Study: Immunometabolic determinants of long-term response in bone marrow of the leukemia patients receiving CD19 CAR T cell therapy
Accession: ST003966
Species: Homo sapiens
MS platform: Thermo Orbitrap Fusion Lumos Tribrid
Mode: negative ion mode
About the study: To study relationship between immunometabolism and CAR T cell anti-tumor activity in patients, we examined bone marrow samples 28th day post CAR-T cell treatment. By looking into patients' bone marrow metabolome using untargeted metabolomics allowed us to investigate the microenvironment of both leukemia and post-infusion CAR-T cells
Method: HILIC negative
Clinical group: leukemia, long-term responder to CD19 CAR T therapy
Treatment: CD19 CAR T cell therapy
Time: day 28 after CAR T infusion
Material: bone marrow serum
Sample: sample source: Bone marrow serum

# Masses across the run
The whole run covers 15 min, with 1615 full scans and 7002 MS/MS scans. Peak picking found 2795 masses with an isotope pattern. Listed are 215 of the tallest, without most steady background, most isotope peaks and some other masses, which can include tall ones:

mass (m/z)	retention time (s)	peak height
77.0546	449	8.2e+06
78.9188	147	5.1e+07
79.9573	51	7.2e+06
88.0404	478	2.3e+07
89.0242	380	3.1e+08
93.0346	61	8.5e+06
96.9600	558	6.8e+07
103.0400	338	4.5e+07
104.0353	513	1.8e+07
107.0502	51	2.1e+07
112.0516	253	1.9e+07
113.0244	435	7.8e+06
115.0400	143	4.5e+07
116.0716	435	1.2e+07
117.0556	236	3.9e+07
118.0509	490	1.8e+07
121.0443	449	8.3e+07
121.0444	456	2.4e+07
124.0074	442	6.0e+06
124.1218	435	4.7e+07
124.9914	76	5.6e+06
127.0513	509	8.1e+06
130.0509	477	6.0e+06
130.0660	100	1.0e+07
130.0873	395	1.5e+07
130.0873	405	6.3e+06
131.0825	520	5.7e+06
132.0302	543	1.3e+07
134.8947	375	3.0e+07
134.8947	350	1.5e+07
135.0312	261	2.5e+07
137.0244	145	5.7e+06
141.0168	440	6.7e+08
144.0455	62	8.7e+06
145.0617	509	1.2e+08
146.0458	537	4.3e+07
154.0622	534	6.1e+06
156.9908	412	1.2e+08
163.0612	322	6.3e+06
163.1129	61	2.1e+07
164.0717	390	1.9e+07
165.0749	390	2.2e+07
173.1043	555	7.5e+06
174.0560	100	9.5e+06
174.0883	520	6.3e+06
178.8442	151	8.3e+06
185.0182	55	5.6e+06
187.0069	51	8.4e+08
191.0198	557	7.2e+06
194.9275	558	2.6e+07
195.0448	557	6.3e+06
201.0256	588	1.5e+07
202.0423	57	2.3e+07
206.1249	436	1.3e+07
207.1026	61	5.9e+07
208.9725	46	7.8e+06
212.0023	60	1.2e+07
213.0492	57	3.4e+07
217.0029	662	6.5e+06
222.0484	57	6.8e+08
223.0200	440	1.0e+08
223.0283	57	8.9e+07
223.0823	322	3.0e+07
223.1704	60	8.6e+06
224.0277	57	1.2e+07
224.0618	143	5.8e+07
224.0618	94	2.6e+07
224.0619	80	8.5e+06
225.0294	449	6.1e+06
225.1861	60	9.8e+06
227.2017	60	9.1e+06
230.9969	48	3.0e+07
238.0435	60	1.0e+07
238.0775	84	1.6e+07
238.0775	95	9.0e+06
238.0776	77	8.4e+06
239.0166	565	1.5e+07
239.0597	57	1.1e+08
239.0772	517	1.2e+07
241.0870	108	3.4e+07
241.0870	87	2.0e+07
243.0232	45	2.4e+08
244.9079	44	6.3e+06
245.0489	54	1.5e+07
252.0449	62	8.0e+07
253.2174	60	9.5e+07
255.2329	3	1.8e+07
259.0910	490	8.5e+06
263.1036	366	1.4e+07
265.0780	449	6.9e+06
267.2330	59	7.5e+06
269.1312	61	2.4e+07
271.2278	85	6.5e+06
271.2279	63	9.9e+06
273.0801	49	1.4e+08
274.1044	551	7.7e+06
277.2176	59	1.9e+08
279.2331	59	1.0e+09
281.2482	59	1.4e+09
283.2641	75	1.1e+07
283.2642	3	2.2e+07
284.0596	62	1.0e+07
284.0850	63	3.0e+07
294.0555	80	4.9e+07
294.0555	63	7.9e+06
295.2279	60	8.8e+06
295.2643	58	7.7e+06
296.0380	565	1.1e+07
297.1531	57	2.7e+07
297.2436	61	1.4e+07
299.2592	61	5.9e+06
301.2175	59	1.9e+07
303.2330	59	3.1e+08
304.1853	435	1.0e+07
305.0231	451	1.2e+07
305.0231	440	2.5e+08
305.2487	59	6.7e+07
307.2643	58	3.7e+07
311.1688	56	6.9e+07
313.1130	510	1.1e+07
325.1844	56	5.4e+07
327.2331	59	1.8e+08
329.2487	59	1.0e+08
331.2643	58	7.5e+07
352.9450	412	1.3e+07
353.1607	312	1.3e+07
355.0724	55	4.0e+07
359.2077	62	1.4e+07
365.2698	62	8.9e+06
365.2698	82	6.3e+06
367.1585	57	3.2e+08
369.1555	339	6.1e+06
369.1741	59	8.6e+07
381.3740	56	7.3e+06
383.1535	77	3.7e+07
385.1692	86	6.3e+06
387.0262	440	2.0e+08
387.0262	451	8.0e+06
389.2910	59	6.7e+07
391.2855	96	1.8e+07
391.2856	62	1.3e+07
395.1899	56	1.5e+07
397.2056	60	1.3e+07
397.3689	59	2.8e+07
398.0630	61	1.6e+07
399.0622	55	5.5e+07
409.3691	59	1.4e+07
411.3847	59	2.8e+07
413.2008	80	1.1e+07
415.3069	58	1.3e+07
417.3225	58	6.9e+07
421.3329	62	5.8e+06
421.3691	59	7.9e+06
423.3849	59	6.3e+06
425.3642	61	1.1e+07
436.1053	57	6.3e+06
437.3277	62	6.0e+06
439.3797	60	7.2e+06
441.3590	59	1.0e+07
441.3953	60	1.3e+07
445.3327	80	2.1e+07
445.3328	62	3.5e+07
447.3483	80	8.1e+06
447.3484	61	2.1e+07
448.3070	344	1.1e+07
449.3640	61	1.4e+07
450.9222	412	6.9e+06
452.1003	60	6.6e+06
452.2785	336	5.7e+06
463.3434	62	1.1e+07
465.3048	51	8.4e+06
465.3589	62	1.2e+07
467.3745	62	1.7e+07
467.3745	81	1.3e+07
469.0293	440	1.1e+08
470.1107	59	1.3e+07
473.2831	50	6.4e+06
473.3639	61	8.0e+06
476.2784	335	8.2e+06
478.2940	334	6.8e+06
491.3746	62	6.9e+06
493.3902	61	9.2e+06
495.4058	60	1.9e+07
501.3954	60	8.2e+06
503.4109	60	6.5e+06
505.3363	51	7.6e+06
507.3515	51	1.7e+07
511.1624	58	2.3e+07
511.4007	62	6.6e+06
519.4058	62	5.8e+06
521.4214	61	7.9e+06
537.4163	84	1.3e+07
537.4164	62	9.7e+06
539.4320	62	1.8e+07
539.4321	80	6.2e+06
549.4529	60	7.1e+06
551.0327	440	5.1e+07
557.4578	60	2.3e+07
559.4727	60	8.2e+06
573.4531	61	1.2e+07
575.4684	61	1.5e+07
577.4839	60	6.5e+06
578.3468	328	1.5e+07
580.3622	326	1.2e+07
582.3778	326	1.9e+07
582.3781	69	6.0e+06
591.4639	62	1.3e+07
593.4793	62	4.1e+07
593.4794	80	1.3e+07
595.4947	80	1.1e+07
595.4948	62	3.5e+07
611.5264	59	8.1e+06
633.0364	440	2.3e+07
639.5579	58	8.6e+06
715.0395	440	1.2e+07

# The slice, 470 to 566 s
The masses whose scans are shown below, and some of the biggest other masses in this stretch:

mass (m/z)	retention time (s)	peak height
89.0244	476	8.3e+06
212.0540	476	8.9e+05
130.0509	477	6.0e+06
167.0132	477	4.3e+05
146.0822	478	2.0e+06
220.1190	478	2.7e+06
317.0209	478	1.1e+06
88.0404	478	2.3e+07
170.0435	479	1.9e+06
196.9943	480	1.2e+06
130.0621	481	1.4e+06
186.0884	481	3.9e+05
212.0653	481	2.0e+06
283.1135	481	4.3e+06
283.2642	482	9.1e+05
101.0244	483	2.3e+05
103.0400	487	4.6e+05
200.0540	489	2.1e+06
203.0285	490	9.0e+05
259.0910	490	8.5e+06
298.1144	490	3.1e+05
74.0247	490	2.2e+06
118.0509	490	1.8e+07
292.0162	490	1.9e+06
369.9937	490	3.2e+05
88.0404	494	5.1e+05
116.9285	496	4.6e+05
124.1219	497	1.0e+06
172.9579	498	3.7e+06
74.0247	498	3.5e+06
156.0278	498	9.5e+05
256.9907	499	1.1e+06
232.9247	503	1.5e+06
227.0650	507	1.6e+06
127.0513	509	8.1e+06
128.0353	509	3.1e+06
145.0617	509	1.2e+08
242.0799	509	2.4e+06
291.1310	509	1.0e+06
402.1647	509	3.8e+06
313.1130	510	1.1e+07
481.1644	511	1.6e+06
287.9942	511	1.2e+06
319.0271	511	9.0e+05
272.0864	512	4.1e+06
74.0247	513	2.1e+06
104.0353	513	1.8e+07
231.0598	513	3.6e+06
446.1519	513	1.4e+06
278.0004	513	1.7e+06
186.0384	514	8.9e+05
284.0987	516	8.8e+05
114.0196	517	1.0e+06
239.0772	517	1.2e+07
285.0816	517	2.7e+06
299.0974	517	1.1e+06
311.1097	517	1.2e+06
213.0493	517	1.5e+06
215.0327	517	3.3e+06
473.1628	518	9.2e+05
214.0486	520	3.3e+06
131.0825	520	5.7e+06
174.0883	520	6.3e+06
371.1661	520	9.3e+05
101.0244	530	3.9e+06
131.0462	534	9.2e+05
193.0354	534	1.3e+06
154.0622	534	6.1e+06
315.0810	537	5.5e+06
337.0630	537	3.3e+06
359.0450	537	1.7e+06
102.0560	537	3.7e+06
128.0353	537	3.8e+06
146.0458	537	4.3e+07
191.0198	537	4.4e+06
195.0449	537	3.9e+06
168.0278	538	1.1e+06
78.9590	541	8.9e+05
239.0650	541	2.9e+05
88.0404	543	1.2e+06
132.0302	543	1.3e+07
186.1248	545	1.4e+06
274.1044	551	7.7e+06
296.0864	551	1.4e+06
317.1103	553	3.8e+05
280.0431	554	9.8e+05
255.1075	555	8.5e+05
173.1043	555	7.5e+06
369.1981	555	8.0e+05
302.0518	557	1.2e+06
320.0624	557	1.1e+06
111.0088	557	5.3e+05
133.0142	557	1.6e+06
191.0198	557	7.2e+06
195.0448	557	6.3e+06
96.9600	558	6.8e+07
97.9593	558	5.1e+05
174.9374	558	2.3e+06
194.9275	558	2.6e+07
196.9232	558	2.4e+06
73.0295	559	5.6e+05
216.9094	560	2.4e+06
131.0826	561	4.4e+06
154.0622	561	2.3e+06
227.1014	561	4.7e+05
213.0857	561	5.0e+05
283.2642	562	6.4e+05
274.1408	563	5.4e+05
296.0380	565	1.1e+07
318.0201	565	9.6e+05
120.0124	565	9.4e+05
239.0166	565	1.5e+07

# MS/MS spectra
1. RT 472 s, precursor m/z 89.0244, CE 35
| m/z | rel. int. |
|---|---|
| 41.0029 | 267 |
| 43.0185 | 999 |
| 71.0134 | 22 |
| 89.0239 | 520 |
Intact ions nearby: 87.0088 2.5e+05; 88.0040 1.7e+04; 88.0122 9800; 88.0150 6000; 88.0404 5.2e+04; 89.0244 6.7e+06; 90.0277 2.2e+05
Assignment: Ion formula C3H5O3-; adduct and structure open.
Annotated peaks: 89.0239 = C3H5O3- (precursor) | 43.0185 = C2H3O- (CH2O2 lost) | 41.0029 = C2HO- (CH4O2 lost)

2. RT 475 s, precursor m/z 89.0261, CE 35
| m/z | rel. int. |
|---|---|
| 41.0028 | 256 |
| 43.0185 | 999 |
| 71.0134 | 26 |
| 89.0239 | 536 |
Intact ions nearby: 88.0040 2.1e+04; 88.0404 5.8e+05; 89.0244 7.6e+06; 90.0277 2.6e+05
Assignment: Ion formula C3H5O3-; adduct and structure open.
Annotated peaks: 89.0239 = C3H5O3- (precursor) | 43.0185 = C2H3O- (CH2O2 lost) | 41.0028 = C2HO- (CH4O2 lost)

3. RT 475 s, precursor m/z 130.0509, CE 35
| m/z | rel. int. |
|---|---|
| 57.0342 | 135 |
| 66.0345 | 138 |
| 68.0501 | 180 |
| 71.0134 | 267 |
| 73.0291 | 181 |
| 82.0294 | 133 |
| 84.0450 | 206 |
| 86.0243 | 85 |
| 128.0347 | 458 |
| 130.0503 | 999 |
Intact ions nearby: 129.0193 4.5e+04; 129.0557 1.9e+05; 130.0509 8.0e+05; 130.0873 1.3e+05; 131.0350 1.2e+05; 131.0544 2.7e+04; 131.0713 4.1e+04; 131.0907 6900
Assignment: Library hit: 4-hydroxyproline; C5H9NO3; [M-H]-; C(=O)(O)C1CC(O)CN1. Compound class: Organic acids and derivatives > Carboxylic acids and derivatives.
Annotated peaks: 130.0503 = C5H8NO3- (precursor) | 86.0243 = C3H4NO2- (C2H4O lost) | 84.0450 = C4H6NO- (CH2O2 lost) | 82.0294 = C4H4NO- (CH4O2 lost) | 73.0291 = C3H5O2- (C2H3NO lost) | 71.0134 = C3H3O2- (C2H5NO lost) | 68.0501 = C4H6N- (CH2O3 lost) | 66.0345 = C4H4N- (CH2O2 + H2O lost) | 57.0342 = C3H5O- (C2H3NO2 lost)

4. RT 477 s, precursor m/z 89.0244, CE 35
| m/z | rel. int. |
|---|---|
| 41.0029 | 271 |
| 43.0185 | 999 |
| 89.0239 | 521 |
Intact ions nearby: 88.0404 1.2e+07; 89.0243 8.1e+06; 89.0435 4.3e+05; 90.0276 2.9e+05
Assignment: Ion formula C3H5O3-; adduct and structure open.
Annotated peaks: 89.0239 = C3H5O3- (precursor) | 43.0185 = C2H3O- (CH2O2 lost) | 41.0029 = C2HO- (CH4O2 lost)

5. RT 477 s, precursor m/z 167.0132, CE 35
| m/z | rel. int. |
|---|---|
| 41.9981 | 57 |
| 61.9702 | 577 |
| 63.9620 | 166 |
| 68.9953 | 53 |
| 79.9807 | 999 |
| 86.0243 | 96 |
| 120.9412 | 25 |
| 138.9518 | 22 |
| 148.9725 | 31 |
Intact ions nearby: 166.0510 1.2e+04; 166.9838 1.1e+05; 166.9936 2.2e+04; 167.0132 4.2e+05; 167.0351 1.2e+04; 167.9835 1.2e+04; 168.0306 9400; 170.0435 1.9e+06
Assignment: Ion C3H7N2O4S-, likely [M-H]- of C3H8N2O4S; structure open.
Candidates for C3H8N2O4S [M-H]-, with the chance of each: 0.18 3-Sulfamoylalanine, NC(CS(N)(=O)=O)C(=O)O | 0.82 not listed
Annotated peaks: 86.0243 = C3H4NO2- (H3NO2S lost) | 41.9981 = CNO-

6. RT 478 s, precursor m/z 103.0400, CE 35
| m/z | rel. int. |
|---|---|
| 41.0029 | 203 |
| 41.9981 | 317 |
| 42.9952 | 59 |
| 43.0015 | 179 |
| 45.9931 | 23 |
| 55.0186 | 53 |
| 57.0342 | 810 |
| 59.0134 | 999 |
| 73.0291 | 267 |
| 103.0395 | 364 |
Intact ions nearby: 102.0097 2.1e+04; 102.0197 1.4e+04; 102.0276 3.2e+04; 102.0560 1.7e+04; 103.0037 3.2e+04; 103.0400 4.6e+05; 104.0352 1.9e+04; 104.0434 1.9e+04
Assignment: Ion formula C4H7O3-; adduct and structure open.
Annotated peaks: 103.0395 = C4H7O3- (precursor) | 73.0291 = C3H5O2- (CH2O lost) | 59.0134 = C2H3O2- (C2H4O lost) | 57.0342 = C3H5O- (CH2O2 lost) | 55.0186 = C3H3O- (CH4O2 lost) | 41.0029 = C2HO- (C2H6O2 lost)

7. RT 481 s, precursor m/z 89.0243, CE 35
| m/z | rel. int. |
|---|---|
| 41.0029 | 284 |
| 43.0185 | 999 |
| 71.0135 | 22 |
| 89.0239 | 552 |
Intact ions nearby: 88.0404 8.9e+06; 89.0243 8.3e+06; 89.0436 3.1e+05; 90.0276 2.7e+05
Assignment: Ion formula C3H5O3-; adduct and structure open.
Annotated peaks: 89.0239 = C3H5O3- (precursor) | 43.0185 = C2H3O- (CH2O2 lost) | 41.0029 = C2HO- (CH4O2 lost)

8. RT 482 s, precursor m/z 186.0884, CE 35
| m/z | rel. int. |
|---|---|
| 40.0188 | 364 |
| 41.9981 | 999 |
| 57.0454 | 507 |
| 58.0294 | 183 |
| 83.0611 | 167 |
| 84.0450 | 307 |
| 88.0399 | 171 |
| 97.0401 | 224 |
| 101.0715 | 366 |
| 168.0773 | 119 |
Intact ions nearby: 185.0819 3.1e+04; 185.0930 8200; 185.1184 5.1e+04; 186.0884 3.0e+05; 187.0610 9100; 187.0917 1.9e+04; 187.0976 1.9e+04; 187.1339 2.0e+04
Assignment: Ion C7H12N3O3-, likely [M-H]- of C7H13N3O3; structure open. Likely class: Carboxylic acids and derivatives.
Candidates for C7H13N3O3 [M-H]-, with the chance of each: 0.08 5-amino-2-(1-aminoethylideneamino)-5-oxopentanoic acid, CC(N)=NC(CCC(N)=O)C(=O)O | 0.06 CC(=N)NC(=O)CCC(N)C(=O)O (in silico) | 0.03 CC(N)=NCC(=O)NC(C)C(=O)O (in silico) | 0.83 not listed
Annotated peaks: 168.0773 = C7H10N3O2- (H2O lost) | 101.0715 = C4H9N2O- (C3H3NO2 lost) | 97.0401 = C4H5N2O- (C3H7NO2 lost) | 88.0399 = C3H6NO2- (C4H6N2O lost) | 84.0450 = C4H6NO- | 83.0611 = C4H7N2- | 58.0294 = C2H4NO- | 57.0454 = C2H5N2- | 41.9981 = CNO- | 40.0188 = C2H2N-

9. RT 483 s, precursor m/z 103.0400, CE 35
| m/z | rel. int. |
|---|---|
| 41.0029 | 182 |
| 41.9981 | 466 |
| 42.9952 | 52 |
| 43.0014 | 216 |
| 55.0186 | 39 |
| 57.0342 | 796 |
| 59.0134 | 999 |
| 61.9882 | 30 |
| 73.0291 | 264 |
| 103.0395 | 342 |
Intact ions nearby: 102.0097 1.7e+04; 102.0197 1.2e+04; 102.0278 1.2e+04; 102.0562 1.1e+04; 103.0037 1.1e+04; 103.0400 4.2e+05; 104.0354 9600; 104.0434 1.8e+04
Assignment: Ion formula C4H7O3-; adduct and structure open.
Annotated peaks: 103.0395 = C4H7O3- (precursor) | 73.0291 = C3H5O2- (CH2O lost) | 59.0134 = C2H3O2- (C2H4O lost) | 57.0342 = C3H5O- (CH2O2 lost) | 41.0029 = C2HO- (C2H6O2 lost)

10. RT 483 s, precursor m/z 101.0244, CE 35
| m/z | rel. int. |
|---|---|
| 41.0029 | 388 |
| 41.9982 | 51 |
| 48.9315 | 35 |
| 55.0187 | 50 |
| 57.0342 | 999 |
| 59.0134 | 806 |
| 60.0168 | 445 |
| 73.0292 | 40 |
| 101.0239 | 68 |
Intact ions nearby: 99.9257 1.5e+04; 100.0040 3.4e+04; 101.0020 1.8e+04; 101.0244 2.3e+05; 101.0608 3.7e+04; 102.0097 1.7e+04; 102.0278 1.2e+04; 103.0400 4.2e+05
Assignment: Ion formula C4H5O3-; adduct and structure open.
Annotated peaks: 101.0239 = C4H5O3- (precursor) | 59.0134 = C2H3O2- (C2H2O lost) | 57.0342 = C3H5O- (CO2 lost) | 55.0187 = C3H3O- (CH2O2 lost) | 41.0029 = C2HO- (C2H4O2 lost)

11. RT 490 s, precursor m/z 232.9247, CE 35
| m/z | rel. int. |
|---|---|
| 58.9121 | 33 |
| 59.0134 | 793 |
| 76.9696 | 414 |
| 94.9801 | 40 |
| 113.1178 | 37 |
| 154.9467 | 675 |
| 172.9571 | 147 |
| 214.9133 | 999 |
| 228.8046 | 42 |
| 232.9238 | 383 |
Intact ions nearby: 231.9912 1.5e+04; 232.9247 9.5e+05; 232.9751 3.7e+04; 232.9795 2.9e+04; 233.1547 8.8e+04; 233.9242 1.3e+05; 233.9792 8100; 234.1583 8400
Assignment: Reads as inorganic or metal-containing ion.

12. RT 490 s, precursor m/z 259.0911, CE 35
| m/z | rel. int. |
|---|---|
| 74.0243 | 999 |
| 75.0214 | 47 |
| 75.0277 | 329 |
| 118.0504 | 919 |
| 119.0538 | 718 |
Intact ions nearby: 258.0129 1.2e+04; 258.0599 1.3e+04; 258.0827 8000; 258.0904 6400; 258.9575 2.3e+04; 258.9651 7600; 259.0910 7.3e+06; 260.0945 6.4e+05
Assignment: Small ions: 118.0504 C4H8NO3-, 74.0243 C2H4NO2-. Formula: undetermined. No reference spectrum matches.

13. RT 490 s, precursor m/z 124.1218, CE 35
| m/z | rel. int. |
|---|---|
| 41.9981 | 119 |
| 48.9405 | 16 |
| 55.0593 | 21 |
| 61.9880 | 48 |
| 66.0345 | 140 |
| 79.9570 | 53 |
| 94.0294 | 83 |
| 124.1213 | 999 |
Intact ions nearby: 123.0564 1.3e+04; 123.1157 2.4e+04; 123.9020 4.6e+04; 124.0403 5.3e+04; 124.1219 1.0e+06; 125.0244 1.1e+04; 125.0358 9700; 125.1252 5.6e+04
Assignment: Formula: undetermined. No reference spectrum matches.

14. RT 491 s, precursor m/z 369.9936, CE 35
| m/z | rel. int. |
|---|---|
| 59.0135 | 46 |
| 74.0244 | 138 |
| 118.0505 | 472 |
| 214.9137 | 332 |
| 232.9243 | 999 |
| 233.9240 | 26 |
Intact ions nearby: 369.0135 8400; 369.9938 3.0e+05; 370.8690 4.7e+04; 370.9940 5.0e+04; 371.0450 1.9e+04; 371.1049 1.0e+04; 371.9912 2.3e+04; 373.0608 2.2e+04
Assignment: Small ions: 118.0505 C4H8NO3-, 74.0244 C2H4NO2-. Formula candidates: C9H13N3O7PS2-, score 0.30. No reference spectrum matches.

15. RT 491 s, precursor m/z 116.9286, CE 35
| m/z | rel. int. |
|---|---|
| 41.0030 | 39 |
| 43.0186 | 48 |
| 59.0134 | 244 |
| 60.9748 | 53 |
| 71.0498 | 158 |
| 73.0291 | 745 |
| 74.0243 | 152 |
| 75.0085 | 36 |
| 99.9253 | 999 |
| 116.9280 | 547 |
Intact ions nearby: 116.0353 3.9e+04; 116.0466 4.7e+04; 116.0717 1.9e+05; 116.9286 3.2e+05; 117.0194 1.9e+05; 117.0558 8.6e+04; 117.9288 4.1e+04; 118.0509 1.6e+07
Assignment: Formula: undetermined. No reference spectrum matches. The spectrum may be mixed.

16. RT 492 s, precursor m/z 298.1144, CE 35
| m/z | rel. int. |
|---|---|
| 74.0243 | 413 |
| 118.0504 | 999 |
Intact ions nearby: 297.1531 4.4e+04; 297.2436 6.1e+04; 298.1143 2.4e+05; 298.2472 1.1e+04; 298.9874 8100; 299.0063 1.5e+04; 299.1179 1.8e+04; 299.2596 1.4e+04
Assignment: Tentative composition C10H20NO9-.
Annotated peaks: 118.0504 = C4H8NO3- | 74.0243 = C2H4NO2-

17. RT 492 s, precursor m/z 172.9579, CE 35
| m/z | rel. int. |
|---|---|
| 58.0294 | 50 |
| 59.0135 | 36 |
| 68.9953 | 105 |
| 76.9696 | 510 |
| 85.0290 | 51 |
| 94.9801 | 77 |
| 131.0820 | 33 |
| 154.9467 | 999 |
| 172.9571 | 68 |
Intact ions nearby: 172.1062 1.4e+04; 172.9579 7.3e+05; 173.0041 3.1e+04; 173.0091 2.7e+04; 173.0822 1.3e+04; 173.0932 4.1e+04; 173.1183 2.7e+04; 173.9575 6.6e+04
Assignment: Reads as inorganic or metal-containing ion.

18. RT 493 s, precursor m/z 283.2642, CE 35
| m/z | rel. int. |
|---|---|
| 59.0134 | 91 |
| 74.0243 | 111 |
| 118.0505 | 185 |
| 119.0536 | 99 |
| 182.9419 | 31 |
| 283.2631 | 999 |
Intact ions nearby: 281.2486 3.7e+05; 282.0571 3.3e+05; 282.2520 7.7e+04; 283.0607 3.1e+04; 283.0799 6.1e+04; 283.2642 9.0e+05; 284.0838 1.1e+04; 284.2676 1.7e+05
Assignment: Ion formula C18H35O2-; adduct and structure open.

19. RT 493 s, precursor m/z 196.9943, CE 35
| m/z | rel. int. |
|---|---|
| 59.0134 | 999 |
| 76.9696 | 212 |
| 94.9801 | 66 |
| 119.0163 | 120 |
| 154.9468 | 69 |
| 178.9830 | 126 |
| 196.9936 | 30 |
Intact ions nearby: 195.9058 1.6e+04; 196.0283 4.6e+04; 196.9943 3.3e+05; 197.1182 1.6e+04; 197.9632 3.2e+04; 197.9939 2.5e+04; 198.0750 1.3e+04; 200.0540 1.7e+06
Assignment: Losses from the precursor: H2O to 178.9830. Formula candidates: C5H9O4S2-, score 0.63. If right, neutral C5H10O4S2, [M-H]-. Under C5H9O4S2-: fragments: 178.9830 C5H7O3S2-, 154.9468 C2H3O4S2-, 119.0163 C4H7O2S-, 94.9801 CH3O3S-, 76.9696 CHO2S-, 59.0134 C2H3O2-. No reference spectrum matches.

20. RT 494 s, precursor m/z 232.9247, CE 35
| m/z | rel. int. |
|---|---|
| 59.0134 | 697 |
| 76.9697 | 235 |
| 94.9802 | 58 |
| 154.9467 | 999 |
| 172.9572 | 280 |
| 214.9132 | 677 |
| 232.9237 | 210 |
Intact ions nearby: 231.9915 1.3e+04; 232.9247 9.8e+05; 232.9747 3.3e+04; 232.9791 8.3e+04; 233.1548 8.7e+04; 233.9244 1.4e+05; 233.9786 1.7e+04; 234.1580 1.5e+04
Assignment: Reads as inorganic or metal-containing ion.

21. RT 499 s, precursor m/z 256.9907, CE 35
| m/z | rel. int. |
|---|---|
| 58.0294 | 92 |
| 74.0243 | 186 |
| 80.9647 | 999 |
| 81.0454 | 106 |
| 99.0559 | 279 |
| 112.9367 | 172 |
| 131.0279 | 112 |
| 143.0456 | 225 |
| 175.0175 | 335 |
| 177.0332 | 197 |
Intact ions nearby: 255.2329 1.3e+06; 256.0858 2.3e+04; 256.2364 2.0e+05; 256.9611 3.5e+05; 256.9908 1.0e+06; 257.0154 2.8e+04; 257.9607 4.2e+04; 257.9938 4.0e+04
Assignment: Ion formula C5H9N2O6S2-; adduct and structure open. Likely class: Carboxylic acids and derivatives.
Annotated peaks: 177.0332 = C5H9N2O3S- (SO3 lost) | 175.0175 = C5H7N2O3S- (H2O3S lost) | 143.0456 = C5H7N2O3- | 131.0279 = C4H7N2OS- | 112.9367 = HO3S2- | 99.0559 = C4H7N2O- | 81.0454 = C4H5N2- | 80.9647 = HO3S- | 74.0243 = C2H4NO2- | 58.0294 = C2H4NO-

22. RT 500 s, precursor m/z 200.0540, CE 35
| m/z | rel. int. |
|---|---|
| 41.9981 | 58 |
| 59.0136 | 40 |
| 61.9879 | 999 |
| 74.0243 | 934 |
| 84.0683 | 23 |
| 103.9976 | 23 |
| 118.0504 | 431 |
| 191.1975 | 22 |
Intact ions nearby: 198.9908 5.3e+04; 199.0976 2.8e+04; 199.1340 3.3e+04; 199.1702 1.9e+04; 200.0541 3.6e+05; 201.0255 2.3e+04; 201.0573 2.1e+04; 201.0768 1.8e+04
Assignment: Tentative composition C6H11NNaO5-. This ion alone may not settle the call.
Annotated peaks: 118.0504 = C4H8NO3- (C2H3NaO2 lost) | 74.0243 = C2H4NO2- | 59.0136 = C2H3O2- | 41.9981 = CNO-

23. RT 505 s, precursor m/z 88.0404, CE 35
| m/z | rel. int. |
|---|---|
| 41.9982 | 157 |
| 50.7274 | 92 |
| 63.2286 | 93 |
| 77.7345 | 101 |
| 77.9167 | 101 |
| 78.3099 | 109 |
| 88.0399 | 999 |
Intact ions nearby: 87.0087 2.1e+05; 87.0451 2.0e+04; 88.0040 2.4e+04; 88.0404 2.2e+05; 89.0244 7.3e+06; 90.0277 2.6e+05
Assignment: Ion formula C3H6NO2-; adduct and structure open. This scan alone may not settle the call.

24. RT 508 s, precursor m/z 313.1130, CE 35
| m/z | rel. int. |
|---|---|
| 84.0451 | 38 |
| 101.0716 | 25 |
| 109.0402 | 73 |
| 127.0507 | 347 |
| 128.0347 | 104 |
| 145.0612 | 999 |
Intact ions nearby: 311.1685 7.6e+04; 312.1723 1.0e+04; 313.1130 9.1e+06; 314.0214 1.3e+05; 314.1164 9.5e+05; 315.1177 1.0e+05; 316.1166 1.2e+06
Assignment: Ion formula C10H18N4NaO6-; adduct and structure open. This ion alone may not settle the call.
Annotated peaks: 145.0612 = C5H9N2O3- | 128.0347 = C5H6NO3- | 127.0507 = C5H7N2O2- | 109.0402 = C5H5N2O-

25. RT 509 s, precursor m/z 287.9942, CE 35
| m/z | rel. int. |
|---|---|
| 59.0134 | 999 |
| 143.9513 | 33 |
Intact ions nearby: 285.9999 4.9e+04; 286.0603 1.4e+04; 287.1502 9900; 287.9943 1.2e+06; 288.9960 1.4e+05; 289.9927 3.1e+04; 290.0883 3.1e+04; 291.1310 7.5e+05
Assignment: Small ions: 59.0134 C2H3O2-. Formula candidates: C8H8N3O5P2-, score 0.35. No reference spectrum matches.

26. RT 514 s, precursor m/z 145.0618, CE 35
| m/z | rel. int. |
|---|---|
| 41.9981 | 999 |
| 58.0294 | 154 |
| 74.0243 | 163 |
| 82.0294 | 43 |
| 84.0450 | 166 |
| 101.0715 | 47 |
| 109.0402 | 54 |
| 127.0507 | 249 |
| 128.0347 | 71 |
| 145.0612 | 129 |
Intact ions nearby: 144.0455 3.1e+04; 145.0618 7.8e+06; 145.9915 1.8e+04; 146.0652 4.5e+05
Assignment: Level 2: Glutamine | C5H10N2O3 | [M-H]- | N=C(O)CCC(N)C(=O)O Regioisomers cannot be ruled out by MS2.
Annotated peaks: 145.0612 = C5H9N2O3- (precursor) | 128.0347 = C5H6NO3- (NH3 lost) | 127.0507 = C5H7N2O2- (H2O lost) | 109.0402 = C5H5N2O- (2 H2O lost) | 101.0715 = C4H9N2O- (CO2 lost) | 84.0450 = C4H6NO- (CH3NO2 lost) | 82.0294 = C4H4NO- (CH5NO2 lost) | 74.0243 = C2H4NO2- glycinate | 58.0294 = C2H4NO- (C3H5NO2 lost) | 41.9981 = CNO-

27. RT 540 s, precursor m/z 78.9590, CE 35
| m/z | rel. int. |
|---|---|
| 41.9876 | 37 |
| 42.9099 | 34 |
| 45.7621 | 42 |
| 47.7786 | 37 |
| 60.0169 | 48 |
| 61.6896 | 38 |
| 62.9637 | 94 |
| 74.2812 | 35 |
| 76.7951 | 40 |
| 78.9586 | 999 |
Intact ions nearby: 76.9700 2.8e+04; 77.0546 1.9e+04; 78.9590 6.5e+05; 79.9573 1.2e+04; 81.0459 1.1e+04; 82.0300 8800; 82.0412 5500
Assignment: Reads as inorganic or metal-containing ion.

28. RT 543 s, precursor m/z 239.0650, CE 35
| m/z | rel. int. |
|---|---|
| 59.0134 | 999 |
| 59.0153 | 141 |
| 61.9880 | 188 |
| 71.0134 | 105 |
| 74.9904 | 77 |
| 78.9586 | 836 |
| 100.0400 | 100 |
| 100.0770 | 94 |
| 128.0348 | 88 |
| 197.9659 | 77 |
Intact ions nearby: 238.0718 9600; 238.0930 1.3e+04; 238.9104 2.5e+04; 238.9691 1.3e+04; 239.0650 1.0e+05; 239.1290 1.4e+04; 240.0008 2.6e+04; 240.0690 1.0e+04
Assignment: Tentative composition C8H12N2NaO5-. Likely class: Carboxylic acids and derivatives. This ion alone may not settle the call.
Annotated peaks: 128.0348 = C5H6NO3- | 100.0770 = C5H10NO- | 100.0400 = C4H6NO2- | 71.0134 = C3H3O2- | 59.0134 = C2H3O2-

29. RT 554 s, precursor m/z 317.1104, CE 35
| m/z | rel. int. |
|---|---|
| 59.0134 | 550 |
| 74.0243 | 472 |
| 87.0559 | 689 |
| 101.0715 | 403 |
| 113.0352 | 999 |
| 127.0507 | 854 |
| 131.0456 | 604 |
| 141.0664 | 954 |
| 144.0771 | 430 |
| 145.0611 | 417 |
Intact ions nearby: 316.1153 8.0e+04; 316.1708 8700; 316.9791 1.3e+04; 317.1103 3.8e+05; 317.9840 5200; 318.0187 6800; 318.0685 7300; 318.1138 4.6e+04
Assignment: Ion C11H17N4O7-, likely [M-H]- of C11H18N4O7; structure open.
Candidates for C11H18N4O7 [M-H]-, with the chance of each: 0.15 NC(CCC(=O)O)C(=O)NCC(=O)NCC(=O)NCC(=O)O (in silico) | 0.85 not listed
Annotated peaks: 145.0611 = C5H9N2O3- | 144.0771 = C5H10N3O2- | 141.0664 = C6H9N2O2- | 131.0456 = C4H7N2O3- | 127.0507 = C5H7N2O2- | 113.0352 = C4H5N2O2- | 101.0715 = C4H9N2O- | 87.0559 = C3H7N2O- | 74.0243 = C2H4NO2- | 59.0134 = C2H3O2-

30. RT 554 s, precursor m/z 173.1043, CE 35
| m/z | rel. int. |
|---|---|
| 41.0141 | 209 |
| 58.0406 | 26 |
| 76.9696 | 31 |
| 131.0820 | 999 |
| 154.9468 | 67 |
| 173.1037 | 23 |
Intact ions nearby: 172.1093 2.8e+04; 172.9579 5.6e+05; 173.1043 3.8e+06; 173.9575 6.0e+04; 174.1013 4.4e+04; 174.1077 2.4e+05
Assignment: Ion formula C6H13N4O2-; adduct and structure open. Likely class: Carboxylic acids and derivatives.
Annotated peaks: 173.1037 = C6H13N4O2- (precursor) | 131.0820 = C5H11N2O2- (CH2N2 lost)

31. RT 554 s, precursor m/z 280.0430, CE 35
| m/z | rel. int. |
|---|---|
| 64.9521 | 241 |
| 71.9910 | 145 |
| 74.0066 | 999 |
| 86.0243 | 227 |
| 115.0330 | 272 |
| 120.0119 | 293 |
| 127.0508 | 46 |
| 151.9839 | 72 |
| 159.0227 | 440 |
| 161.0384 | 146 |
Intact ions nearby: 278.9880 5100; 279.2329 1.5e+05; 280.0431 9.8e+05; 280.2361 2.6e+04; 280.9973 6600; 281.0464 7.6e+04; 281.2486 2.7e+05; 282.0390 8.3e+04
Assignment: Ion formula C8H14N3O4S2-; adduct and structure open. Likely class: Carboxylic acids and derivatives.
Annotated peaks: 161.0384 = C5H9N2O2S- | 159.0227 = C5H7N2O2S- | 151.9839 = C3H6NO2S2- | 127.0508 = C5H7N2O2- | 120.0119 = C3H6NO2S- | 115.0330 = C4H7N2S- | 86.0243 = C3H4NO2- | 74.0066 = C2H4NS- | 71.9910 = C2H2NS- | 64.9521 = HS2-

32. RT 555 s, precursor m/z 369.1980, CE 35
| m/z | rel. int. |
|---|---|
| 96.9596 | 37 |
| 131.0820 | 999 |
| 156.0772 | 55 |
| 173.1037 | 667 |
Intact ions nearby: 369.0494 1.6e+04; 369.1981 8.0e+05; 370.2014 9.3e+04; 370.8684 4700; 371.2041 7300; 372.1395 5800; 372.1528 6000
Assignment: Comes out with scan 30, and the two masses fit one molecule, C6H14N4O2, as [M-H]- there and [2M+Na-2H]- here. So this ion is probably C12H26N8NaO4-.
Annotated peaks: 173.1037 = C6H13N4O2- | 156.0772 = C6H10N3O2- | 131.0820 = C5H11N2O2-

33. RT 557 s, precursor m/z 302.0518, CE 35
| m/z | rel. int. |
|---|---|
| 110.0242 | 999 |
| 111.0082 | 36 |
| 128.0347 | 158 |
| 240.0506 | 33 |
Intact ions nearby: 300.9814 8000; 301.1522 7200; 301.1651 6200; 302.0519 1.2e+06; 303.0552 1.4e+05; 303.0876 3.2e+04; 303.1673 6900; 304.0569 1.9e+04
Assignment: Ion C11H12NO9-, likely [M-H]- of C11H13NO9; structure open.
Candidates for C11H13NO9 [M-H]-, with the chance of each: 0.12 O=C(O)CCC(C(=O)O)N1C(=O)CC(O)(CC(=O)O)C1=O | 0.11 O=C(O)C=C(CC(=O)NC(CCC(=O)O)C(=O)O)C(=O)O (in silico) | 0.77 not listed
Annotated peaks: 128.0347 = C5H6NO3- | 110.0242 = C5H4NO2-

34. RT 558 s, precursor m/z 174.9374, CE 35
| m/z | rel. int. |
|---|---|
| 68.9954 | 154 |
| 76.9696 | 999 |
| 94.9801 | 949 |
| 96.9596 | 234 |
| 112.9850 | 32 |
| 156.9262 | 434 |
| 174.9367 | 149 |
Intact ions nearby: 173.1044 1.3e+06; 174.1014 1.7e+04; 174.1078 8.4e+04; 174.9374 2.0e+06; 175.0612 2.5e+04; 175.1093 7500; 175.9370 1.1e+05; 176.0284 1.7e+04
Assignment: Reads as inorganic or metal-containing ion.

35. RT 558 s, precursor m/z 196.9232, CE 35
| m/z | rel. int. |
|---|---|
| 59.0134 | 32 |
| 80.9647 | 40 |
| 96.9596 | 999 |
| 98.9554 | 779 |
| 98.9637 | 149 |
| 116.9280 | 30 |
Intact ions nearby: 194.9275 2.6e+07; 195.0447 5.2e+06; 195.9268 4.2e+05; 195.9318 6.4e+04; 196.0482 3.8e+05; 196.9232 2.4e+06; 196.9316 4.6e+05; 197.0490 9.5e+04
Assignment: Reads as inorganic or metal-containing ion.

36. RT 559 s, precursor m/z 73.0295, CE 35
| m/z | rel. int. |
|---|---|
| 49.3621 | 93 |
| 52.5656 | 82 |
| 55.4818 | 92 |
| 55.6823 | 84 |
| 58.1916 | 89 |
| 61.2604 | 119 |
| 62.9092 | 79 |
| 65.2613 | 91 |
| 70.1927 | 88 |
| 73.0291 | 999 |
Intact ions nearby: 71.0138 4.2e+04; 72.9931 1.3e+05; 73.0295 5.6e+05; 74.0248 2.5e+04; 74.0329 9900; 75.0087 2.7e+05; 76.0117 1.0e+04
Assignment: Tentative composition C3H5O2-. This scan alone may not settle the call.

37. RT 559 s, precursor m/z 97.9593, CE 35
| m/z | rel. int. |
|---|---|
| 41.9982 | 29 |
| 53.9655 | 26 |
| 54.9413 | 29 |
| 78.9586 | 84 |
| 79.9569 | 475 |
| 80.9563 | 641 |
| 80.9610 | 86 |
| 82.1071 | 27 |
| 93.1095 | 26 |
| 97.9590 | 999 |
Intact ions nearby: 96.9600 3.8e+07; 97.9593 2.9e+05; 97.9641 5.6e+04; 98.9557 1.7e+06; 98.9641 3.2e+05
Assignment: Reads as inorganic or metal-containing ion.

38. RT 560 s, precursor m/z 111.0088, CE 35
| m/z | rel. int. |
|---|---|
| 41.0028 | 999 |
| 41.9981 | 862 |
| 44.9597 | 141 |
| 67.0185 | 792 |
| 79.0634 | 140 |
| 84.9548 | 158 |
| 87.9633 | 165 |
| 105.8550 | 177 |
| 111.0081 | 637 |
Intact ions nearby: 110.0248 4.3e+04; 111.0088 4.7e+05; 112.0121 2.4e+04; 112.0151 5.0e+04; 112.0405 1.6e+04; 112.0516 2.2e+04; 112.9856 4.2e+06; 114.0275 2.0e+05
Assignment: Ion formula C5H3O3-; adduct and structure open. May be an in-source fragment.
Annotated peaks: 111.0081 = C5H3O3- (precursor) | 67.0185 = C4H3O- (CO2 lost) | 41.0028 = C2HO- (C3H2O2 lost)

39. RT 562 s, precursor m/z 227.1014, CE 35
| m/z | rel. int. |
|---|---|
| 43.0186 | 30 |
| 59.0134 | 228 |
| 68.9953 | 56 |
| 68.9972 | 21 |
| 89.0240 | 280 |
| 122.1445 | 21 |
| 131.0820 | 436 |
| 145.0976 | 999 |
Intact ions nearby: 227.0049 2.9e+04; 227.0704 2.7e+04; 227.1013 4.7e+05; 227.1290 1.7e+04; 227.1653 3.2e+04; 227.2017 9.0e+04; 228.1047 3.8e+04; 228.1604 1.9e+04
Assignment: Ion C8H16N2NaO4-, likely [M-H+HCOONa]- of C7H16N2O2; structure open. This ion alone may not settle the call.
Annotated peaks: 145.0976 = C6H13N2O2- (C2H3NaO2 lost) | 131.0820 = C5H11N2O2- (C3H5NaO2 lost) | 89.0240 = C3H5O3- | 68.9953 = CH2NaO2- | 59.0134 = C2H3O2-

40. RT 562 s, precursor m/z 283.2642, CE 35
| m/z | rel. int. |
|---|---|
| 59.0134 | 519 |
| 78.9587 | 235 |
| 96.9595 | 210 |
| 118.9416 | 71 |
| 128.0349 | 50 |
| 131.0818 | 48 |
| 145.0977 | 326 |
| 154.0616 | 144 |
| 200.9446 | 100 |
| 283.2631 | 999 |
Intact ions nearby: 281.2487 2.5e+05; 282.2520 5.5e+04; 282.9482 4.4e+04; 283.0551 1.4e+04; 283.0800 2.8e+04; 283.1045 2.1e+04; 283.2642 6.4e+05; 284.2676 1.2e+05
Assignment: Ion formula C18H35O2-; adduct and structure open.

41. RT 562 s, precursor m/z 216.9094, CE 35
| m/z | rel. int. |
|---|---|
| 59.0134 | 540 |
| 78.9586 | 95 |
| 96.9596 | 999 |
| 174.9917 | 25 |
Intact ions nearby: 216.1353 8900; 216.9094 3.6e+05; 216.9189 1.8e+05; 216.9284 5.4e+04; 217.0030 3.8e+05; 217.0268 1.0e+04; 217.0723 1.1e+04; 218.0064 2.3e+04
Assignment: Reads as inorganic or metal-containing ion. The spectrum may be mixed.

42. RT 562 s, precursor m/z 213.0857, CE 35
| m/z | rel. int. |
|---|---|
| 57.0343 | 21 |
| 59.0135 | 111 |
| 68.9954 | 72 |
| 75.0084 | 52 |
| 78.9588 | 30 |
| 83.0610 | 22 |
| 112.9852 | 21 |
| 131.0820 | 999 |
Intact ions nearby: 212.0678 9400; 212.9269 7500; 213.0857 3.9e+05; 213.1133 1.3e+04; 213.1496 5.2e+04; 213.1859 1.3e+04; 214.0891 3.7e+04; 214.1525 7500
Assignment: Ion C7H14N2NaO4-, likely [M-H+HCOONa]- of C6H14N2O2; structure open. This ion alone may not settle the call.
Annotated peaks: 131.0820 = C5H11N2O2- (C2H3NaO2 lost) | 75.0084 = C2H3O3- | 68.9954 = CH2NaO2- | 59.0135 = C2H3O2-

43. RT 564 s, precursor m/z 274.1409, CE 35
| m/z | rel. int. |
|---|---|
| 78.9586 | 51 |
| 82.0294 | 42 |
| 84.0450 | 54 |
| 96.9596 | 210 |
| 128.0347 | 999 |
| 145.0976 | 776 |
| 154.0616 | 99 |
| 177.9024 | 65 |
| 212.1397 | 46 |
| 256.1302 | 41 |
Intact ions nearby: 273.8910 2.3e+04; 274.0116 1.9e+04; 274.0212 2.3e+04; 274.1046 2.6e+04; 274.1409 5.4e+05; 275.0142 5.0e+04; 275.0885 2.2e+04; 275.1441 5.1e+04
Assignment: Ion formula C11H20N3O5-; adduct and structure open. Likely class: Carboxylic acids and derivatives.
Annotated peaks: 212.1397 = C10H18N3O2- (CH2O3 lost) | 154.0616 = C6H8N3O2- | 145.0976 = C6H13N2O2- | 128.0347 = C5H6NO3- | 84.0450 = C4H6NO- | 82.0294 = C4H4NO-

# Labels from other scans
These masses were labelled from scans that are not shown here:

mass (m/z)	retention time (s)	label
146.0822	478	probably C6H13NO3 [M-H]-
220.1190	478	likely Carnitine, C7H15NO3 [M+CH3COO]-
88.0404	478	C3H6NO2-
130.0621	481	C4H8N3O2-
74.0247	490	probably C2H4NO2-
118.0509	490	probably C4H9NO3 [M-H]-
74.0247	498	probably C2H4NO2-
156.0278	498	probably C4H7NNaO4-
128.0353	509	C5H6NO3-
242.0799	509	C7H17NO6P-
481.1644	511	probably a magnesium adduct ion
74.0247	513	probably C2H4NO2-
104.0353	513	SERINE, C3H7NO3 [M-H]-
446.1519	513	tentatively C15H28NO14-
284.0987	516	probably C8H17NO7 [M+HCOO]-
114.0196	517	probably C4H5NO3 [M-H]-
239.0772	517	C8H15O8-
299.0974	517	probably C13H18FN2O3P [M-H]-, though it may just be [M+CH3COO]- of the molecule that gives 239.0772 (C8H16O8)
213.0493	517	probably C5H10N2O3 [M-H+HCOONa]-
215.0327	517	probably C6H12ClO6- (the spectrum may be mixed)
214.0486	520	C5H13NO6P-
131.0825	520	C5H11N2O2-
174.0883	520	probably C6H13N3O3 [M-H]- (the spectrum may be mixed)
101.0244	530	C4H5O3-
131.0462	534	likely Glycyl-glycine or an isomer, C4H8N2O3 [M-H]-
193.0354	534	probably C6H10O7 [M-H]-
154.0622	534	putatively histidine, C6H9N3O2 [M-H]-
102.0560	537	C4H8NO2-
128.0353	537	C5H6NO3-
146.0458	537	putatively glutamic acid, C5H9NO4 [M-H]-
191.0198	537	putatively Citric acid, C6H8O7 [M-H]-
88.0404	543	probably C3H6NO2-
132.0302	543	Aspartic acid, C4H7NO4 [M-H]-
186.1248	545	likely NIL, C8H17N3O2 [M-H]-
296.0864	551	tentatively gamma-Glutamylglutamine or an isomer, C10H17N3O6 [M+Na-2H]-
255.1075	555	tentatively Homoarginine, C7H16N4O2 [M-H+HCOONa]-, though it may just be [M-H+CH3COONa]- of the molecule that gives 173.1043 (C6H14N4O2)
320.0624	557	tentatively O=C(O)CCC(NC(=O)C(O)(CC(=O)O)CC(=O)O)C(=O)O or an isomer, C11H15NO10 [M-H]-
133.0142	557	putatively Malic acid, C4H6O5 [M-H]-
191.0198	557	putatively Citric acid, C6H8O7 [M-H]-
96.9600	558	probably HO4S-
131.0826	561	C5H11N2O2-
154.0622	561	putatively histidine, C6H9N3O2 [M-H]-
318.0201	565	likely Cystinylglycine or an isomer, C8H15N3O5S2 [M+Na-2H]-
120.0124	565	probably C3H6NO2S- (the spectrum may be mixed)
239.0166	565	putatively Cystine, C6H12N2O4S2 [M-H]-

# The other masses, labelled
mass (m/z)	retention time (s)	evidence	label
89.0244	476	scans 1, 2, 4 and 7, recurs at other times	C3H5O3- (perhaps background, or a peak's tail)
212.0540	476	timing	probably [M-H+CH3COONa]- of the molecule that gives 130.0509 (putatively 4-hydroxyproline)
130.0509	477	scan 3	putatively 4-hydroxyproline, C5H9NO3 [M-H]-
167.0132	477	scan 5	probably C3H8N2O4S [M-H]-
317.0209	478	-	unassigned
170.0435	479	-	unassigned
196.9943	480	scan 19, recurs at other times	unassigned (perhaps background, or a peak's tail)
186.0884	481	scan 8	probably C7H13N3O3 [M-H]-
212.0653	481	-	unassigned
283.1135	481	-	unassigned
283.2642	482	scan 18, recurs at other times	probably C18H35O2- (perhaps background, or a peak's tail)
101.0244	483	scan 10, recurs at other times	C4H5O3- (perhaps background, or a peak's tail)
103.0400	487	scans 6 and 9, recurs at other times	C4H7O3- (perhaps background, or a peak's tail)
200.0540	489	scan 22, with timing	probably [M-H+CH3COONa]- of the molecule that gives 118.0509 (C4H9NO3)
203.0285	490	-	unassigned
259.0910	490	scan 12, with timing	probably [2M+Na-2H]- of the molecule that gives 118.0509 (C4H9NO3)
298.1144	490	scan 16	tentatively C10H20NO9-
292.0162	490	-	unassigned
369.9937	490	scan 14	unassigned
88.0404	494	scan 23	probably C3H6NO2-
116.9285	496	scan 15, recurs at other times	unassigned (perhaps background, or a peak's tail)
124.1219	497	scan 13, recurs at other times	unassigned (perhaps background, or a peak's tail)
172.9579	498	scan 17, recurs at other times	probably an inorganic or metal-containing ion (perhaps background, or a peak's tail)
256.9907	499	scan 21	C5H9N2O6S2-
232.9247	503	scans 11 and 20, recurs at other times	probably an inorganic or metal-containing ion (perhaps background, or a peak's tail)
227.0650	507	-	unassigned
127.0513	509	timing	probably [M-H-H2O]- of the molecule that gives 145.0617 (putatively Glutamine)
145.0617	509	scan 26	putatively Glutamine, C5H10N2O3 [M-H]-
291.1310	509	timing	probably [2M-H]- of the molecule that gives 145.0617 (putatively Glutamine)
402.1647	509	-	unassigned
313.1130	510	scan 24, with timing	probably [2M+Na-2H]- of the molecule that gives 145.0617 (putatively Glutamine)
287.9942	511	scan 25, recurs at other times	unassigned (perhaps background, or a peak's tail)
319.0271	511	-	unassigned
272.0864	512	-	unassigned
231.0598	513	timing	probably [2M+Na-2H]- of the molecule that gives 104.0353 (SERINE)
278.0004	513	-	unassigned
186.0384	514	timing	probably [M-H+CH3COONa]- of the molecule that gives 104.0353 (SERINE)
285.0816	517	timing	probably [M+HCOO]- of the molecule that gives 239.0772 (C8H16O8)
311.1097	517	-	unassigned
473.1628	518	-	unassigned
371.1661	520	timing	probably [2M+Na-2H]- of the molecule that gives 174.0883 (C6H13N3O3)
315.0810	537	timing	probably [2M+Na-2H]- of the molecule that gives 146.0458 (putatively glutamic acid)
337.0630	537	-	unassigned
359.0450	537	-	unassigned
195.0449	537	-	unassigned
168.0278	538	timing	probably [M+Na-2H]- of the molecule that gives 146.0458 (putatively glutamic acid)
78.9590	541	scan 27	probably an inorganic or metal-containing ion
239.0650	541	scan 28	tentatively C8H12N2NaO5-
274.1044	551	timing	probably [M-H]- of the molecule that gives 296.0864 (tentatively gamma-Glutamylglutamine or an isomer)
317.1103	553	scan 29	probably C11H18N4O7 [M-H]-
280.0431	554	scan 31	C8H14N3O4S2-
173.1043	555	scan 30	C6H13N4O2-, which with 369.1981 fits [M-H]- of C6H14N4O2
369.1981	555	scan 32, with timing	probably [2M+Na-2H]- of the molecule that gives 173.1043 (C6H14N4O2)
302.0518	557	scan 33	probably C11H13NO9 [M-H]-
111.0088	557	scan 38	C5H3O3-
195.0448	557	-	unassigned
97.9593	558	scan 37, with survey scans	probably an isotope peak of 96.9600
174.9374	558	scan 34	probably an inorganic or metal-containing ion
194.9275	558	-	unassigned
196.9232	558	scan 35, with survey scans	probably an isotope peak of 194.9275
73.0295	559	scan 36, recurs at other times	tentatively C3H5O2- (perhaps background, or a peak's tail)
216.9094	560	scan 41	probably an inorganic or metal-containing ion
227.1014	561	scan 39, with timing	probably [M-H+CH3COONa]- of the molecule that gives 213.0857 (C6H14N2O2)
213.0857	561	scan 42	probably C6H14N2O2 [M-H+HCOONa]-
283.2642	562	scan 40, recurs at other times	probably C18H35O2- (perhaps background, or a peak's tail)
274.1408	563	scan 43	C11H20N3O5-
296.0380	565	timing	probably [M-H]- of the molecule that gives 318.0201 (likely Cystinylglycine or an isomer)

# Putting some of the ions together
- At 477 s, 2 masses probably come from one molecule, putatively 4-hydroxyproline (C5H9NO3): 130.0509 [M-H]- and 212.0540 [M-H+CH3COONa]-.
- At 490 s, 3 masses probably come from one molecule, C4H9NO3: 118.0509 [M-H]-, 200.0540 [M-H+CH3COONa]- and 259.0910 [2M+Na-2H]-.
- At 509 s, 4 masses probably come from one molecule, putatively Glutamine (C5H10N2O3): 145.0617 [M-H]-, 127.0513 [M-H-H2O]-, 291.1310 [2M-H]- and 313.1130 [2M+Na-2H]-.
- At 513 s, 3 masses probably come from one molecule, SERINE (C3H7NO3): 104.0353 [M-H]-, 186.0384 [M-H+CH3COONa]- and 231.0598 [2M+Na-2H]-.
- At 517 s, 2 masses probably come from one molecule, C8H16O8: 239.0772 [M-H]- and 285.0816 [M+HCOO]-.
- At 520 s, 2 masses probably come from one molecule, C6H13N3O3: 174.0883 [M-H]- and 371.1661 [2M+Na-2H]-.
- At 537 s, 3 masses probably come from one molecule, putatively glutamic acid (C5H9NO4): 146.0458 [M-H]-, 168.0278 [M+Na-2H]- and 315.0810 [2M+Na-2H]-.
- At 551 s, 2 masses probably come from one molecule, tentatively gamma-Glutamylglutamine or an isomer (C10H17N3O6): 296.0864 [M+Na-2H]- and 274.1044 [M-H]-.
- At 555 s, 2 masses probably come from one molecule, C6H14N4O2: 173.1043 [M-H]- and 369.1981 [2M+Na-2H]-.
- At 561 s, 2 masses probably come from one molecule, C6H14N2O2: 213.0857 [M-H+HCOONa]- and 227.1014 [M-H+CH3COONa]-.
- At 565 s, 2 masses probably come from one molecule, likely Cystinylglycine or an isomer (C8H15N3O5S2): 318.0201 [M+Na-2H]- and 296.0380 [M-H]-.